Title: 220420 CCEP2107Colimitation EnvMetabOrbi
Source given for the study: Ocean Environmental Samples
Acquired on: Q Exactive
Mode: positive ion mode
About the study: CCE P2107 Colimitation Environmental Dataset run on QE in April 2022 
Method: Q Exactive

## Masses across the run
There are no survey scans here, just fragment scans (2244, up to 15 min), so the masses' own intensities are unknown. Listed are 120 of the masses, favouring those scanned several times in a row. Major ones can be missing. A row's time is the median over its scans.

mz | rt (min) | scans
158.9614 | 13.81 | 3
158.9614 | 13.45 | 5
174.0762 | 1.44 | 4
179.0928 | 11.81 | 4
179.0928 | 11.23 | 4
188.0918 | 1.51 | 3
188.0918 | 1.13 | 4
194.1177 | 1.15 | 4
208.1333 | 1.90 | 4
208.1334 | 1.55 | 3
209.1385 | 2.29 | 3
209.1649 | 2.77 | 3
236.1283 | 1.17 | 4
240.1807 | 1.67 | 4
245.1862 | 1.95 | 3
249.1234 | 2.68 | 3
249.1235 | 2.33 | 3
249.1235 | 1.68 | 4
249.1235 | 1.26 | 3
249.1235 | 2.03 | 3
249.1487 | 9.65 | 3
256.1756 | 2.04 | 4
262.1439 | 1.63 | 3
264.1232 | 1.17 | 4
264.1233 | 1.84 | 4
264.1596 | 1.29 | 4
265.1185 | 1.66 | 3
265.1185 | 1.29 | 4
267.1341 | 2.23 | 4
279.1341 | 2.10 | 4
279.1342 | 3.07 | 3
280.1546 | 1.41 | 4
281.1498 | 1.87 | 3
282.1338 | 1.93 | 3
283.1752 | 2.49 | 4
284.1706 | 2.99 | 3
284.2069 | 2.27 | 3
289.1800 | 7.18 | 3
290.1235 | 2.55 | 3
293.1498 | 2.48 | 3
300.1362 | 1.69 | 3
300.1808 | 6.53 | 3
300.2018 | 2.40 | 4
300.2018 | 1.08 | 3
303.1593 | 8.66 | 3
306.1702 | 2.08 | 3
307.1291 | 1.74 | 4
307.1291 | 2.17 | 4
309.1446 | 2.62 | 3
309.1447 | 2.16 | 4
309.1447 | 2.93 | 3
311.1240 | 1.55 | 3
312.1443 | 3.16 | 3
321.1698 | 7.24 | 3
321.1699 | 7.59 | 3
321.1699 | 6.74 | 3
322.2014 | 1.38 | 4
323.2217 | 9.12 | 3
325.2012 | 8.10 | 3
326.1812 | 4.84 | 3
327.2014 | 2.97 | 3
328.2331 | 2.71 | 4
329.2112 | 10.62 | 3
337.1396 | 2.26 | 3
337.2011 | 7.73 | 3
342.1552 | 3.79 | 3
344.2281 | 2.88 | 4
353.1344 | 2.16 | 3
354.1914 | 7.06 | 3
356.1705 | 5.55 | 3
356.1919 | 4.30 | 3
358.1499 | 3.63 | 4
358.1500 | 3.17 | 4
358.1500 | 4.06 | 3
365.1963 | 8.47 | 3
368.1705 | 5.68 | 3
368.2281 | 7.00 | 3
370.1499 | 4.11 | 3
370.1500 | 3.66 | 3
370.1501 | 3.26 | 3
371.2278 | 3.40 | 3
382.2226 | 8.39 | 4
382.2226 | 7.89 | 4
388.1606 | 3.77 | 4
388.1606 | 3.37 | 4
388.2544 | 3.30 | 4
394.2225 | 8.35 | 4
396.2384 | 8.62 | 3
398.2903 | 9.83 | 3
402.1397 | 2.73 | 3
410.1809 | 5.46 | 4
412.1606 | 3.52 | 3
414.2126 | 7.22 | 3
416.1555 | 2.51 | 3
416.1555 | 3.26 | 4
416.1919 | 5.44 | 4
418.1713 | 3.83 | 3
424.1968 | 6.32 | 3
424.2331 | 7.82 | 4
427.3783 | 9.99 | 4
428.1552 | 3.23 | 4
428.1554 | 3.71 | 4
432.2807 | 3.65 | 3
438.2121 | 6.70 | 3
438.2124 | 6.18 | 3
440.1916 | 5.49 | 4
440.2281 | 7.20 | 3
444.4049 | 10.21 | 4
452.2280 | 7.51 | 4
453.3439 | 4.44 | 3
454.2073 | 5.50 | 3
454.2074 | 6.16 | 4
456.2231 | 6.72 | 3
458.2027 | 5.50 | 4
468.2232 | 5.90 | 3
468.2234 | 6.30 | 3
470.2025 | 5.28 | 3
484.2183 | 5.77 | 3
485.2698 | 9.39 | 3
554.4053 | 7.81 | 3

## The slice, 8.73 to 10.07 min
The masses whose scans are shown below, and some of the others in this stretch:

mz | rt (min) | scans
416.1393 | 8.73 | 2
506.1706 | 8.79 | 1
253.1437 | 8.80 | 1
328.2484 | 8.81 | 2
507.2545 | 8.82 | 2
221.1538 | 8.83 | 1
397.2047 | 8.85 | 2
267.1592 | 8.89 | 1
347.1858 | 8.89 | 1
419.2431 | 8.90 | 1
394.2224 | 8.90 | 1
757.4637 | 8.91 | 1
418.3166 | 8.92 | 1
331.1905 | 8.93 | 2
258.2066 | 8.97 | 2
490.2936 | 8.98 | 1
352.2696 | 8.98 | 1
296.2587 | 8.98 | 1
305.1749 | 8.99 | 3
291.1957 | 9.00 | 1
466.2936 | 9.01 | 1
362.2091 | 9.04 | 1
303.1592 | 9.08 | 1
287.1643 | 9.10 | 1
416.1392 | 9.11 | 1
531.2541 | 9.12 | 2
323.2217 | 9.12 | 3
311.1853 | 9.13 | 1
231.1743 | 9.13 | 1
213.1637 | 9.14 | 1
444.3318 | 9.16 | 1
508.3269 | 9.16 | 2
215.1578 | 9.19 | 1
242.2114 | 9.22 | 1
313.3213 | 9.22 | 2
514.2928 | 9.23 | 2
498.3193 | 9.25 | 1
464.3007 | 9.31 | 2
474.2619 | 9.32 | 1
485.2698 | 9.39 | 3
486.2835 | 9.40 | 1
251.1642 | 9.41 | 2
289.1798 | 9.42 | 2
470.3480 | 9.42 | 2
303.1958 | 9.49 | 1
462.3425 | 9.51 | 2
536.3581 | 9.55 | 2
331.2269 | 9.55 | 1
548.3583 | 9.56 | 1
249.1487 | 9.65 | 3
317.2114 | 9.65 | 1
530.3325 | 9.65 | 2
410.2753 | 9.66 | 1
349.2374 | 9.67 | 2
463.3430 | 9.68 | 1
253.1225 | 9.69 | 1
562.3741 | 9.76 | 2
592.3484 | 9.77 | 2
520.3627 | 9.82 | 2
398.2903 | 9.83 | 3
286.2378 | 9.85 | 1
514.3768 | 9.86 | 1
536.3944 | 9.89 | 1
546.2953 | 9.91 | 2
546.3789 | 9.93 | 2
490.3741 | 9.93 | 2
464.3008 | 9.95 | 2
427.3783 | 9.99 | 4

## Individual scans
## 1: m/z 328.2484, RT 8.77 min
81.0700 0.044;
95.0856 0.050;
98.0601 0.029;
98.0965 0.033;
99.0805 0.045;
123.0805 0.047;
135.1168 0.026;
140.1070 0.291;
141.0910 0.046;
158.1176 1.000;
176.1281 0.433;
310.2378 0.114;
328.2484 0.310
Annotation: Level 2: C18H33NO4 | [M+H]+ | CC(C)CC1NC(=O)CCCCCCCC(C)OC(=O)CC1O.
Annotated peaks: 328.2484 precursor; 310.2378 C18H32NO3+ (loss of H2O); 176.1281 C8H18NO3+ (loss of C10H16O); 158.1176 C8H16NO2+ (loss of C10H18O2); 140.1070 C8H14NO+ (loss of C10H20O3); 135.1168 C10H15+ (loss of C8H19NO4); 123.0805 C8H11O+

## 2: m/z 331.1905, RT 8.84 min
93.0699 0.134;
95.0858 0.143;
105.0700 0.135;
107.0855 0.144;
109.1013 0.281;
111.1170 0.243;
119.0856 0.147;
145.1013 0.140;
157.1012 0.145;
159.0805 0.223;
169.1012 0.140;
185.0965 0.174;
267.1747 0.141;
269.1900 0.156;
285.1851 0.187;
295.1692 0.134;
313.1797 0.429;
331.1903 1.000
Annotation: Composition C20H27O4+; not identified further. Confidence 1.00.
Annotated peaks: 331.1903 precursor; 313.1797 C20H25O3+ (loss of H2O); 295.1692 C20H23O2+ (loss of 2 H2O); 285.1851 C19H25O2+ (loss of CH2O2); 269.1900 C19H25O+ (loss of CH2O3); 267.1747 C19H23O+ (loss of CH2O2 + H2O); 185.0965 C13H13O+ (loss of C7H14O3); 169.1012 C13H13+ (loss of C7H14O4); 159.0805 C11H11O+ (loss of C9H16O3); 157.1012 C12H13+ (loss of C8H14O4); 145.1013 C11H13+ (loss of C9H14O4); 119.0856 C9H11+; 111.1170 C8H15+; 109.1013 C8H13+; 107.0855 C8H11+; 105.0700 C8H9+; 95.0858 C7H11+; 93.0699 C7H9+

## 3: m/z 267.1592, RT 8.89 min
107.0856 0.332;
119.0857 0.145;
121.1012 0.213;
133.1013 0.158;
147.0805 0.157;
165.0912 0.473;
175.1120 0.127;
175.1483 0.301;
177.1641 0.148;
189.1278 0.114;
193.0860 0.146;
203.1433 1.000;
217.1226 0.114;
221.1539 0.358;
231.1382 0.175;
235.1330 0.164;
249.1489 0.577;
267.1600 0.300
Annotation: Composition C15H23O4+; not identified further. Confidence 1.00. Likely class: Prenol lipids.
Annotated peaks: 267.1600 precursor; 249.1489 C15H21O3+ (loss of H2O); 235.1330 C14H19O3+ (loss of CH4O); 231.1382 C15H19O2+ (loss of 2 H2O); 221.1539 C14H21O2+ (loss of CH2O2); 217.1226 C14H17O2+; 203.1433 C14H19O+ (loss of CH2O2 + H2O); 193.0860 C11H13O3+ (loss of C4H10O); 189.1278 C13H17O+ (loss of C2H6O3); 177.1641 C13H21+ (loss of C2H2O4); 175.1483 C13H19+ (loss of C2H4O4); 175.1120 C12H15O+ (loss of C3H8O3); 165.0912 C10H13O2+ (loss of C5H10O2); 147.0805 C10H11O+ (loss of C5H12O3); 133.1013 C10H13+ (loss of C5H10O4); 121.1012 C9H13+ (loss of C6H10O4); 119.0857 C9H11+ (loss of C6H12O4); 107.0856 C8H11+ (loss of C7H12O4)

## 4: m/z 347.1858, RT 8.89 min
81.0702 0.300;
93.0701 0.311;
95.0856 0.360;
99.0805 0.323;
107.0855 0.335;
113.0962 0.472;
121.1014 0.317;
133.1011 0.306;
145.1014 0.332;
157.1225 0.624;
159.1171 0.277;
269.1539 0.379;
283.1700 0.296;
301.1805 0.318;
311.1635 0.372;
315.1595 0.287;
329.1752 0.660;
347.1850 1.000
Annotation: Composition C20H27O5+; not identified further. Confidence 0.99.
Annotated peaks: 347.1850 precursor; 329.1752 C20H25O4+ (loss of H2O); 315.1595 C19H23O4+ (loss of CH4O); 311.1635 C20H23O3+ (loss of 2 H2O); 301.1805 C19H25O3+ (loss of CH2O2); 283.1700 C19H23O2+ (loss of CH2O2 + H2O); 269.1539 C18H21O2+ (loss of C2H6O3); 159.1171 C12H15+ (loss of C8H12O5); 157.1225 C9H17O2+ (loss of C11H10O3); 145.1014 C11H13+; 133.1011 C10H13+; 121.1014 C9H13+; 113.0962 C7H13O+; 107.0855 C8H11+; 99.0805 C6H11O+; 95.0856 C7H11+; 93.0701 C7H9+; 81.0702 C6H9+

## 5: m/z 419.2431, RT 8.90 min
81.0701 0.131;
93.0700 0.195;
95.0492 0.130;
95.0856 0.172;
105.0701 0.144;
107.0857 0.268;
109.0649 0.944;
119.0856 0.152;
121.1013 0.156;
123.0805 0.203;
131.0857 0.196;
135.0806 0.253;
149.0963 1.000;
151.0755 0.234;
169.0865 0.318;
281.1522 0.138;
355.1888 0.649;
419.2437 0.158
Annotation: Composition C24H35O6+; not identified further. Confidence 1.00.
Annotated peaks: 419.2437 precursor; 169.0865 C9H13O3+; 151.0755 C9H11O2+; 149.0963 C10H13O+; 135.0806 C9H11O+; 131.0857 C10H11+; 123.0805 C8H11O+; 121.1013 C9H13+; 119.0856 C9H11+; 109.0649 C7H9O+; 107.0857 C8H11+; 105.0701 C8H9+; 95.0856 C7H11+; 95.0492 C6H7O+; 93.0700 C7H9+; 81.0701 C6H9+

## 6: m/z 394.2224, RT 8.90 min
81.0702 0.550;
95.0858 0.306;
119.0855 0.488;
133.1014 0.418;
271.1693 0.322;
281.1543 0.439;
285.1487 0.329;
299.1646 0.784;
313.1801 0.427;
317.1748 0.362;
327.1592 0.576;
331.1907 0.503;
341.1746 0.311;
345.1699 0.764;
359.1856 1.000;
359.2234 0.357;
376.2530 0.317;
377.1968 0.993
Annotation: Composition C21H32NO6+; not identified further. Confidence 1.00.
Annotated peaks: 377.1968 C21H29O6+ (loss of NH3); 359.1856 C21H27O5+ (loss of H2O + NH3); 345.1699 C20H25O5+; 341.1746 C21H25O4+ (loss of 2 H2O + NH3); 331.1907 C20H27O4+ (loss of CH5NO2); 327.1592 C20H23O4+; 317.1748 C19H25O4+ (loss of C2H7NO2); 313.1801 C20H25O3+; 299.1646 C19H23O3+; 285.1487 C18H21O3+; 281.1543 C19H21O2+; 271.1693 C18H23O2+ (loss of C3H9NO4); 133.1014 C10H13+; 119.0855 C9H11+; 95.0858 C7H11+; 81.0702 C6H9+

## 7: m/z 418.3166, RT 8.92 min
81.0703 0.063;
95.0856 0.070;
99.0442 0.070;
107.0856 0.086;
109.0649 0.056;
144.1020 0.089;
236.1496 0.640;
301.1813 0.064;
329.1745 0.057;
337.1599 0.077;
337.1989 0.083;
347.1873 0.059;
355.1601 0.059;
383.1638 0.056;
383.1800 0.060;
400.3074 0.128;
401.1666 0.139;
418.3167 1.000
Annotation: lyso-DGTS or lyso-DGTA betaine lipid; LDGTS 12:0; C22H43NO6; [M+H]+.
Annotated peaks: 418.3167 precursor; 236.1496 C10H22NO5+ (loss of C12H22O); 144.1020 C7H14NO2+; 109.0649 C7H9O+; 107.0856 C8H11+; 99.0442 C5H7O2+; 95.0856 C7H11+; 81.0703 C6H9+

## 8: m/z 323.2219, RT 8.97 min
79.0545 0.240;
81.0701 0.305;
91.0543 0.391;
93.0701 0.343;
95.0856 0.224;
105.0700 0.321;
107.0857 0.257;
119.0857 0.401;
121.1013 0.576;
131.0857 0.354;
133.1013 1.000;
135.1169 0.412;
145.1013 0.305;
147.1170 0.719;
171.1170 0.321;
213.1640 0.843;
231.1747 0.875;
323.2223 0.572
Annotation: Composition C19H31O4+; not identified further. Confidence 1.00.
Annotated peaks: 323.2223 precursor; 231.1747 C16H23O+ (loss of C3H8O3); 213.1640 C16H21+; 171.1170 C13H15+; 147.1170 C11H15+ (loss of C8H16O4); 145.1013 C11H13+ (loss of C8H18O4); 135.1169 C10H15+ (loss of C9H16O4); 133.1013 C10H13+ (loss of C9H18O4); 131.0857 C10H11+ (loss of C9H20O4); 121.1013 C9H13+; 119.0857 C9H11+; 107.0857 C8H11+; 105.0700 C8H9+; 95.0856 C7H11+; 93.0701 C7H9+; 91.0543 C7H7+; 81.0701 C6H9+; 79.0545 C6H7+

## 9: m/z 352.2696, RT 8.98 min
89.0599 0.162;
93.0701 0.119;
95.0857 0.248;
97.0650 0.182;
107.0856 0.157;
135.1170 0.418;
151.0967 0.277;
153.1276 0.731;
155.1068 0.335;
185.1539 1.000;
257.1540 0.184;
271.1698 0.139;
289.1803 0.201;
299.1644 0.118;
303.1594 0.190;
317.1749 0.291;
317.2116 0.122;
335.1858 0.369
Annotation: Composition C17H38NO6+; not identified further. Confidence 0.99.
Annotated peaks: 185.1539 C11H21O2+; 155.1068 C9H15O2+; 153.1276 C10H17O+; 151.0967 C6H15O4+; 135.1170 C10H15+; 107.0856 C8H11+; 97.0650 C6H9O+; 95.0857 C7H11+; 93.0701 C7H9+; 89.0599 C4H9O2+

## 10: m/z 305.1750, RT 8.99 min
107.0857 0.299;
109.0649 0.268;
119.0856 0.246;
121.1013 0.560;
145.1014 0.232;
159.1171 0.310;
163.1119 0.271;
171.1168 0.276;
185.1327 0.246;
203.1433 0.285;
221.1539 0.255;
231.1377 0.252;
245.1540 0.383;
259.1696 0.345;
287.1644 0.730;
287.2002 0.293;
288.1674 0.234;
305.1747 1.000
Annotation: Composition C18H25O4+; not identified further. Confidence 1.00.
Annotated peaks: 305.1747 precursor; 287.1644 C18H23O3+ (loss of H2O); 259.1696 C17H23O2+ (loss of CH2O2); 245.1540 C16H21O2+ (loss of C2H4O2); 231.1377 C15H19O2+ (loss of C3H6O2); 221.1539 C14H21O2+ (loss of C4H4O2); 203.1433 C14H19O+ (loss of C4H6O3); 185.1327 C14H17+ (loss of C4H8O4); 171.1168 C13H15+ (loss of C5H10O4); 163.1119 C11H15O+ (loss of C7H10O3); 159.1171 C12H15+ (loss of C6H10O4); 145.1014 C11H13+ (loss of C7H12O4); 121.1013 C9H13+ (loss of C9H12O4); 119.0856 C9H11+ (loss of C9H14O4); 109.0649 C7H9O+ (loss of C11H16O3); 107.0857 C8H11+ (loss of C10H14O4)

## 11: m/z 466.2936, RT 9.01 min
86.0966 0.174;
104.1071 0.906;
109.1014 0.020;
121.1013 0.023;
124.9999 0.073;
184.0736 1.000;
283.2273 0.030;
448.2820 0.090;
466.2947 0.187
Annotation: LPC 14:1, C22H44NO7P, [M+H]+; lysophosphatidylcholine by its class-specific fragments.
Annotated peaks: 466.2947 precursor; 448.2820 C22H43NO6P+ (loss of H2O); 184.0736 C5H15NO4P+; 124.9999 C2H6O4P+; 104.1071 C5H14NO+; 86.0966 C5H12N+

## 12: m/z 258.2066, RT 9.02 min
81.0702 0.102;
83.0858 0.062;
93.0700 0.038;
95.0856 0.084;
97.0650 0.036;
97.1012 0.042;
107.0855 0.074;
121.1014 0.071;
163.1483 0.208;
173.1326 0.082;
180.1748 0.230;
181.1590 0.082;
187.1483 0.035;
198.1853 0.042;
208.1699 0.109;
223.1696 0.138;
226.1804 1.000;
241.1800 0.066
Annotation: Composition C14H28NO3+; not identified further. Confidence 1.00.
Annotated peaks: 241.1800 C14H25O3+ (loss of NH3); 226.1804 C13H24NO2+ (loss of CH4O); 223.1696 C14H23O2+ (loss of H2O + NH3); 208.1699 C13H22NO+; 198.1853 C12H24NO+ (loss of C2H4O2); 181.1590 C12H21O+ (loss of C2H7NO2); 180.1748 C12H22N+ (loss of C2H6O3); 173.1326 C13H17+; 163.1483 C12H19+; 121.1014 C9H13+; 107.0855 C8H11+; 97.1012 C7H13+ (loss of C7H15NO3); 95.0856 C7H11+ (loss of C7H17NO3); 83.0858 C6H11+ (loss of C8H17NO3); 81.0702 C6H9+ (loss of C8H19NO3)

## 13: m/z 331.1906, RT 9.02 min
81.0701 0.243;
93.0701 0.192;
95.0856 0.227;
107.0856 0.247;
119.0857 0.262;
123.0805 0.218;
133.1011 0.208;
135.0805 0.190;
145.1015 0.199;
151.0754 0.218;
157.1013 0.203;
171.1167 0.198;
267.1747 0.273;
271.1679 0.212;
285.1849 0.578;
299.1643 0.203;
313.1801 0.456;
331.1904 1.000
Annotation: Composition C20H27O4+; not identified further. Confidence 1.00.
Annotated peaks: 331.1904 precursor; 313.1801 C20H25O3+ (loss of H2O); 299.1643 C19H23O3+ (loss of CH4O); 285.1849 C19H25O2+ (loss of CH2O2); 267.1747 C19H23O+ (loss of CH2O2 + H2O); 171.1167 C13H15+ (loss of C7H12O4); 157.1013 C12H13+ (loss of C8H14O4); 151.0754 C9H11O2+ (loss of C11H16O2); 145.1015 C11H13+ (loss of C9H14O4); 135.0805 C9H11O+ (loss of C11H16O3); 133.1011 C10H13+ (loss of C10H14O4); 123.0805 C8H11O+; 119.0857 C9H11+; 107.0856 C8H11+; 95.0856 C7H11+; 93.0701 C7H9+; 81.0701 C6H9+

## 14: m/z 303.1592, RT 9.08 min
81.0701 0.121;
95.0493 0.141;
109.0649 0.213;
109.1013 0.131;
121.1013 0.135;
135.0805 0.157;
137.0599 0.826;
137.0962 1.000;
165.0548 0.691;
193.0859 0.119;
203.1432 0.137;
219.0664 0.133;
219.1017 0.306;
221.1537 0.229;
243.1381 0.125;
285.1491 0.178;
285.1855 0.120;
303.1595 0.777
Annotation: Composition C18H23O4+; not identified further. Confidence 1.00.
Annotated peaks: 303.1595 precursor; 285.1491 C18H21O3+ (loss of H2O); 243.1381 C16H19O2+ (loss of C2H4O2); 221.1537 C14H21O2+ (loss of C4H2O2); 219.1017 C13H15O3+ (loss of C5H8O); 203.1432 C14H19O+ (loss of C4H4O3); 193.0859 C11H13O3+ (loss of C7H10O); 165.0548 C9H9O3+ (loss of C9H14O); 137.0962 C9H13O+ (loss of C9H10O3); 137.0599 C8H9O2+ (loss of C10H14O2); 135.0805 C9H11O+ (loss of C9H12O3); 121.1013 C9H13+ (loss of C9H10O4); 109.1013 C8H13+ (loss of C10H10O4); 109.0649 C7H9O+ (loss of C11H14O3); 95.0493 C6H7O+; 81.0701 C6H9+

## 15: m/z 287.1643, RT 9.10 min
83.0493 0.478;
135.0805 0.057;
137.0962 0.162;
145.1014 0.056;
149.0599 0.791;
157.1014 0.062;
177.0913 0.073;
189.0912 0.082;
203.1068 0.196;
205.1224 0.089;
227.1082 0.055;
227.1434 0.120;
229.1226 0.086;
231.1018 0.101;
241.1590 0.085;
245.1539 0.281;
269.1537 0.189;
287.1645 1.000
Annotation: Composition C18H23O3+; not identified further. Confidence 1.00.
Annotated peaks: 287.1645 precursor; 269.1537 C18H21O2+ (loss of H2O); 245.1539 C16H21O2+ (loss of C2H2O); 241.1590 C17H21O+ (loss of CH2O2); 231.1018 C14H15O3+ (loss of C4H8); 229.1226 C15H17O2+ (loss of C3H6O); 227.1434 C16H19O+ (loss of C2H4O2); 205.1224 C13H17O2+ (loss of C5H6O); 203.1068 C13H15O2+ (loss of C5H8O); 189.0912 C12H13O2+ (loss of C6H10O); 177.0913 C11H13O2+ (loss of C7H10O); 157.1014 C12H13+ (loss of C6H10O3); 149.0599 C9H9O2+ (loss of C9H14O); 145.1014 C11H13+ (loss of C7H10O3); 137.0962 C9H13O+ (loss of C9H10O2); 135.0805 C9H11O+ (loss of C9H12O2); 83.0493 C5H7O+

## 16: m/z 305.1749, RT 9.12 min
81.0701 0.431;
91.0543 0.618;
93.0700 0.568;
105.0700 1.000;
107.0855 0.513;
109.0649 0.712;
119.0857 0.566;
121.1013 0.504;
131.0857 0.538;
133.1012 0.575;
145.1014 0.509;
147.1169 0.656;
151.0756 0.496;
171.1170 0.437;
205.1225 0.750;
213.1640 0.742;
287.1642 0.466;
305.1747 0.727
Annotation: Composition C18H25O4+; not identified further. Confidence 1.00.
Annotated peaks: 305.1747 precursor; 287.1642 C18H23O3+ (loss of H2O); 213.1640 C16H21+ (loss of C2H4O4); 205.1225 C13H17O2+ (loss of C5H8O2); 171.1170 C13H15+ (loss of C5H10O4); 151.0756 C9H11O2+ (loss of C9H14O2); 147.1169 C11H15+ (loss of C7H10O4); 145.1014 C11H13+ (loss of C7H12O4); 133.1012 C10H13+ (loss of C8H12O4); 131.0857 C10H11+ (loss of C8H14O4); 121.1013 C9H13+ (loss of C9H12O4); 119.0857 C9H11+ (loss of C9H14O4); 109.0649 C7H9O+ (loss of C11H16O3); 107.0855 C8H11+ (loss of C10H14O4); 105.0700 C8H9+; 93.0700 C7H9+; 91.0543 C7H7+; 81.0701 C6H9+

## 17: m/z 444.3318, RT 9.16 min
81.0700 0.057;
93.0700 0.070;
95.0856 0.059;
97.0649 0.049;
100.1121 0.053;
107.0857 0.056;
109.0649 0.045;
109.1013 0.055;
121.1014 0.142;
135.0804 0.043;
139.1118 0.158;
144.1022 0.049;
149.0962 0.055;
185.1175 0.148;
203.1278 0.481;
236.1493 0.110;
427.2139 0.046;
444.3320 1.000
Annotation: Level 3: LDGTS 14:1 | C24H45NO6 | [M+H]+.
Annotated peaks: 444.3320 precursor; 236.1493 C10H22NO5+; 203.1278 C10H19O4+; 185.1175 C10H17O3+; 149.0962 C10H13O+; 144.1022 C7H14NO2+; 139.1118 C9H15O+; 135.0804 C9H11O+; 121.1014 C9H13+; 109.1013 C8H13+; 109.0649 C7H9O+; 107.0857 C8H11+; 100.1121 C6H14N+; 97.0649 C6H9O+; 95.0856 C7H11+; 93.0700 C7H9+; 81.0700 C6H9+

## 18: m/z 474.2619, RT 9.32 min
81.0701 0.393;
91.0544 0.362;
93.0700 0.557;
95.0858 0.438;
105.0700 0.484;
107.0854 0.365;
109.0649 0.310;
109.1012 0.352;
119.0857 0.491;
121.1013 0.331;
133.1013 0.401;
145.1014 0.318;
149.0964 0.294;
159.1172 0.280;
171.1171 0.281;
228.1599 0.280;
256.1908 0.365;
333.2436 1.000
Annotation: LPE 18:4, C23H40NO7P, [M+H]+; lysophosphatidylethanolamine by its class-specific fragments.
Annotated peaks: 333.2436 C21H33O3+ (loss of C2H8NO4P); 256.1908 C14H26NO3+; 228.1599 C12H22NO3+; 171.1171 C13H15+; 159.1172 C12H15+; 149.0964 C10H13O+; 145.1014 C11H13+; 133.1013 C10H13+; 121.1013 C9H13+; 119.0857 C9H11+; 109.1012 C8H13+; 109.0649 C7H9O+; 107.0854 C8H11+; 105.0700 C8H9+; 95.0858 C7H11+; 93.0700 C7H9+; 91.0544 C7H7+; 81.0701 C6H9+

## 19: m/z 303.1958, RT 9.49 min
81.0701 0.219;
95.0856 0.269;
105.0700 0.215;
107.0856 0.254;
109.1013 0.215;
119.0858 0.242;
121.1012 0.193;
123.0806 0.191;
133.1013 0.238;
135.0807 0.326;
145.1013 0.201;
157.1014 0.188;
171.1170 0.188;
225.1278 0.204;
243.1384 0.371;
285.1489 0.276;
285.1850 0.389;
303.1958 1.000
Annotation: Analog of Damsin (C=C1C(=O)OC2C1CCC(C)C1CCC(=O)C12C); mass difference +54.0470, +C4H6. Formula C19H26O3, [M+H]+. Treat the relationship as a lead only.
Annotated peaks: 303.1958 precursor; 285.1850 C19H25O2+ (loss of H2O); 243.1384 C16H19O2+ (loss of C3H8O); 225.1278 C16H17O+; 171.1170 C13H15+ (loss of C6H12O3); 157.1014 C12H13+ (loss of C7H14O3); 145.1013 C11H13+ (loss of C8H14O3); 135.0807 C9H11O+ (loss of C10H16O2); 133.1013 C10H13+ (loss of C9H14O3); 123.0806 C8H11O+ (loss of C11H16O2); 121.1012 C9H13+ (loss of C10H14O3); 119.0858 C9H11+ (loss of C10H16O3); 107.0856 C8H11+ (loss of C11H16O3); 105.0700 C8H9+ (loss of C11H18O3); 95.0856 C7H11+; 81.0701 C6H9+

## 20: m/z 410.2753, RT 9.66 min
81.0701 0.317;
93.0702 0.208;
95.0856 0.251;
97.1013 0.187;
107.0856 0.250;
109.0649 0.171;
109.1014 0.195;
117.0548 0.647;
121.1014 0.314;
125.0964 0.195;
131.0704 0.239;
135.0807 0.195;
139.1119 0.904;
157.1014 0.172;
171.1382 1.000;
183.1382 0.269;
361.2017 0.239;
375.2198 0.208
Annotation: Likely formula C19H36O8 ([M+NH4]+, ion C19H40NO8+). Confidence 0.96.
Annotated peaks: 183.1382 C11H19O2+; 171.1382 C10H19O2+; 157.1014 C12H13+; 139.1119 C9H15O+; 135.0807 C9H11O+; 131.0704 C6H11O3+; 125.0964 C8H13O+; 121.1014 C9H13+; 117.0548 C5H9O3+; 109.1014 C8H13+; 109.0649 C7H9O+; 107.0856 C8H11+; 97.1013 C7H13+; 95.0856 C7H11+; 93.0702 C7H9+; 81.0701 C6H9+

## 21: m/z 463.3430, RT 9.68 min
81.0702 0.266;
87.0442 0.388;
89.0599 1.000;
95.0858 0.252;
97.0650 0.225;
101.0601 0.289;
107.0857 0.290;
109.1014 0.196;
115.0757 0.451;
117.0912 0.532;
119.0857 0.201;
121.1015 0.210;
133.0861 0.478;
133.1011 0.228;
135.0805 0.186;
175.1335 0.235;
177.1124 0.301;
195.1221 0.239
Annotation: Tentative composition C28H47O5+. This ion alone may not settle the call. Confidence 0.72.
Annotated peaks: 195.1221 C8H19O5+; 175.1335 C9H19O3+; 135.0805 C9H11O+; 133.1011 C10H13+; 121.1015 C9H13+; 119.0857 C9H11+; 117.0912 C6H13O2+; 115.0757 C6H11O2+; 109.1014 C8H13+; 107.0857 C8H11+; 101.0601 C5H9O2+; 97.0650 C6H9O+; 95.0858 C7H11+; 87.0442 C4H7O2+; 81.0702 C6H9+

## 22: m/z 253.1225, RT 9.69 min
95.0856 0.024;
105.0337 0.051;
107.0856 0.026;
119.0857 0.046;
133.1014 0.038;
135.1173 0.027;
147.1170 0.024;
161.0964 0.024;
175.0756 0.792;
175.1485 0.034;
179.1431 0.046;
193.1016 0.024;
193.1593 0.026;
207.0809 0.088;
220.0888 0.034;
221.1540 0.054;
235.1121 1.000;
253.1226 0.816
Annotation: Likely formula C17H16O2 ([M+H]+, ion C17H17O2+). Confidence 0.96.
Annotated peaks: 253.1226 precursor; 235.1121 C17H15O+ (loss of H2O); 207.0809 C15H11O+ (loss of C2H6O); 175.0756 C11H11O2+ (loss of C6H6); 119.0857 C9H11+ (loss of C8H6O2); 105.0337 C7H5O+ (loss of C10H12O)

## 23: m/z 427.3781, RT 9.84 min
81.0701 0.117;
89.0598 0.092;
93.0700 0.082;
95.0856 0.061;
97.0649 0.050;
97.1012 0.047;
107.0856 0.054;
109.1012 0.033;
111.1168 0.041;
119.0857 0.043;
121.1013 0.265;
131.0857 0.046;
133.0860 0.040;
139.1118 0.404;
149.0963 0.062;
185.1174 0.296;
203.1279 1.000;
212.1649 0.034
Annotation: Likely formula C26H50O4 ([M+H]+, ion C26H51O4+). Confidence 0.97. Likely class: Fatty Acyls.
Candidates for C26H50O4 [M+H]+, with the chance of each: bis (2ethylhexyl) sebacate, CCCCC(CC)COC(=O)CCCCCCCCC(=O)OCC(CC)CCCC: 23%; Dioctyl sebacate, CCCCCCCCOC(=O)CCCCCCCCC(=O)OCCCCCCCC: 9%; 10-O-(2-ethylhexyl) 1-O-octyl decanedioate, CCCCCCCCOC(=O)CCCCCCCCC(=O)OCC(CC)CCCC: 5%; bis(6-methylheptyl) decanedioate, CC(C)CCCCCOC(=O)CCCCCCCCC(=O)OCCCCCC(C)C: 4%; none of these: 59%
Annotated peaks: 203.1279 C10H19O4+; 185.1174 C10H17O3+; 149.0963 C10H13O+; 139.1118 C9H15O+; 131.0857 C10H11+; 121.1013 C9H13+; 119.0857 C9H11+; 111.1168 C8H15+; 107.0856 C8H11+; 97.1012 C7H13+; 97.0649 C6H9O+; 95.0856 C7H11+; 93.0700 C7H9+; 81.0701 C6H9+

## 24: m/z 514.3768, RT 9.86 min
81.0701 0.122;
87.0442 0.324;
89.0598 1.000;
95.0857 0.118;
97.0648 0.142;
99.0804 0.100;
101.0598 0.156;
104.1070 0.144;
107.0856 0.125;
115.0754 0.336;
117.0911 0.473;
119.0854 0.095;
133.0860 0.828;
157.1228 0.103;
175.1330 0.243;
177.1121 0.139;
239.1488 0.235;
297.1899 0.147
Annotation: Fragments with one fitting formula: 157.1228 C9H17O2+, 133.0860 C6H13O3+, 119.0854 C9H11+, 117.0911 C6H13O2+, 115.0754 C6H11O2+, 107.0856 C8H11+, 104.1070 C5H14NO+, 101.0598 C5H9O2+, 99.0804 C6H11O+, 97.0648 C6H9O+, 95.0857 C7H11+, 89.0598 C4H9O2+, 87.0442 C4H7O2+, 81.0701 C6H9+. Often a marker: 133.0860 (polyethylene glycol unit), 89.0598 (polyethylene glycol unit); isomers are possible.

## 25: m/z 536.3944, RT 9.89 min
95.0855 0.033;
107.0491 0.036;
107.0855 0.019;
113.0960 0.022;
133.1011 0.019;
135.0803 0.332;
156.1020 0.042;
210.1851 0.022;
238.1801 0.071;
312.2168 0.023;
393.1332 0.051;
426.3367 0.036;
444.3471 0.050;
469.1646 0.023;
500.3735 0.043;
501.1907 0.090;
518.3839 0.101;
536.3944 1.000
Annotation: Composition C31H54NO6+; not identified further. Confidence 0.91.
Annotated peaks: 536.3944 precursor; 518.3839 C31H52NO5+ (loss of H2O); 500.3735 C31H50NO4+ (loss of 2 H2O); 444.3471 C28H46NO3+ (loss of C3H8O3); 426.3367 C28H44NO2+; 312.2168 C17H30NO4+; 238.1801 C14H24NO2+; 210.1851 C13H24NO+; 156.1020 C8H14NO2+; 135.0803 C9H11O+; 133.1011 C10H13+; 113.0960 C7H13O+; 107.0855 C8H11+; 107.0491 C7H7O+; 95.0855 C7H11+

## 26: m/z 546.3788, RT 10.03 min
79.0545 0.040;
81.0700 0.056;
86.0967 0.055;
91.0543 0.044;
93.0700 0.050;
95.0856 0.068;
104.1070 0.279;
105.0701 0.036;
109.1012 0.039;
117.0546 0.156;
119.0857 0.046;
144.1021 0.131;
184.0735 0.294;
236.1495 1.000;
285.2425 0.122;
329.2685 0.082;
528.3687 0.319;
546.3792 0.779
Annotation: [M+H]+ of LDGTS 22:6, C32H51NO6 (rule-based lipid annotation). Double-bond position and branching are not determined.
Annotated peaks: 546.3792 precursor; 528.3687 C32H50NO5+ (loss of H2O); 329.2685 C19H37O4+; 285.2425 C17H33O3+; 236.1495 C10H22NO5+; 144.1021 C7H14NO2+; 119.0857 C9H11+; 117.0546 C5H9O3+; 95.0856 C7H11+; 93.0700 C7H9+; 91.0543 C7H7+; 81.0700 C6H9+

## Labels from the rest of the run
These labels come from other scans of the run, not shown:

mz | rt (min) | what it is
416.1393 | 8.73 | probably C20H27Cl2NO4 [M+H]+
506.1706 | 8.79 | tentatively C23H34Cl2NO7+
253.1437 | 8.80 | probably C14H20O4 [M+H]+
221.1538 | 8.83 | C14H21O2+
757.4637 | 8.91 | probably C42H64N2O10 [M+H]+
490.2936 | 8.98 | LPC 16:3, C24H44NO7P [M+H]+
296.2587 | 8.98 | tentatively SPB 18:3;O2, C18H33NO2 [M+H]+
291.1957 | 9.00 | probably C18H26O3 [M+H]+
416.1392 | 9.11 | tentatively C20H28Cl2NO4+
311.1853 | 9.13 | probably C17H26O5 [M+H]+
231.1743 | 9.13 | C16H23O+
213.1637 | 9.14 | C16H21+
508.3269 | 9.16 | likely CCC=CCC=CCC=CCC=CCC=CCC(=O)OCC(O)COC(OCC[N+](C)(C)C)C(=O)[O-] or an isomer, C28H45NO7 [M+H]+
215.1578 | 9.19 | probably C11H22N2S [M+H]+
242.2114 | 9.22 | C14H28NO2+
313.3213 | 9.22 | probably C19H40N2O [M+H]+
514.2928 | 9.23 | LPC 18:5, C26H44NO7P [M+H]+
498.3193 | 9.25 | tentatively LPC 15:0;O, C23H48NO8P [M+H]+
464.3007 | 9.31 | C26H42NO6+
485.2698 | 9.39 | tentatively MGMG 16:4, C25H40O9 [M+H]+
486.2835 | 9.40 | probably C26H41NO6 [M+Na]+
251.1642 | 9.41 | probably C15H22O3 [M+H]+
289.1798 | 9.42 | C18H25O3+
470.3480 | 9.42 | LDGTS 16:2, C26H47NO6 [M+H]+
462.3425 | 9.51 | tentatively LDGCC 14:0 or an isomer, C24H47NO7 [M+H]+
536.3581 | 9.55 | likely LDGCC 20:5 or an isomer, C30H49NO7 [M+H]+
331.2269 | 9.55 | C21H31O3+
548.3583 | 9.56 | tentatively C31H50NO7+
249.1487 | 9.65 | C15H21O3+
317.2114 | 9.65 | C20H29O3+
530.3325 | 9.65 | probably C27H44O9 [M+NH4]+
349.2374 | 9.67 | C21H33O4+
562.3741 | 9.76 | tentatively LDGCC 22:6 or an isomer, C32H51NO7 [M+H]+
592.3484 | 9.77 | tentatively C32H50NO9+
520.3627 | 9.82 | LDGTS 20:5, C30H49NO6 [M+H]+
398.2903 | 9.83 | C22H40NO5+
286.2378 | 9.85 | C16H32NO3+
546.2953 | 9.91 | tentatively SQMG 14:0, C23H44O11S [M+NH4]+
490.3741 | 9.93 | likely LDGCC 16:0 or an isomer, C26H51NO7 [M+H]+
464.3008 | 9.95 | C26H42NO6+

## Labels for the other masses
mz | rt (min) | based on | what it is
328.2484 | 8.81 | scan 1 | putatively CC(C)CC1NC(=O)CCCCCCCC(C)OC(=O)CC1O, C18H33NO4 [M+H]+
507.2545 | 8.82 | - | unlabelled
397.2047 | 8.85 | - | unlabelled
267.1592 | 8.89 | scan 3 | C15H23O4+
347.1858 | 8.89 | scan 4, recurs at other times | C20H27O5+ (perhaps background, or a peak's tail)
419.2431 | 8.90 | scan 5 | C24H35O6+
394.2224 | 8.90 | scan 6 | C21H32NO6+
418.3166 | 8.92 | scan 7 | LDGTS 12:0, C22H43NO6 [M+H]+
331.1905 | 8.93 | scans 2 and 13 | C20H27O4+
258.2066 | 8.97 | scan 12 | C14H28NO3+
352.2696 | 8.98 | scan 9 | C17H38NO6+
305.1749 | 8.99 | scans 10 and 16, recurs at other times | C18H25O4+ (perhaps background, or a peak's tail)
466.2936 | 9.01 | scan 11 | LPC 14:1, C22H44NO7P [M+H]+
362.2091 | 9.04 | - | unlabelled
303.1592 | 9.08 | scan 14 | C18H23O4+
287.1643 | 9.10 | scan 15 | C18H23O3+
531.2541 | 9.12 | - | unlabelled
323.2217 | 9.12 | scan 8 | C19H31O4+
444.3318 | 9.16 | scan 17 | LDGTS 14:1, C24H45NO6 [M+H]+
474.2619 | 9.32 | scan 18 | LPE 18:4, C23H40NO7P [M+H]+
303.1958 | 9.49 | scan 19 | probably C19H26O3 [M+H]+
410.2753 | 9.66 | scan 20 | probably C19H36O8 [M+NH4]+
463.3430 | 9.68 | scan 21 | tentatively C28H47O5+
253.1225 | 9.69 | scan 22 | probably C17H16O2 [M+H]+
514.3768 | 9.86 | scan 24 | unlabelled
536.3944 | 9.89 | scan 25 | C31H54NO6+
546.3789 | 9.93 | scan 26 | LDGTS 22:6, C32H51NO6 [M+H]+
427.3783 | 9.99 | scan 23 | probably C26H50O4 [M+H]+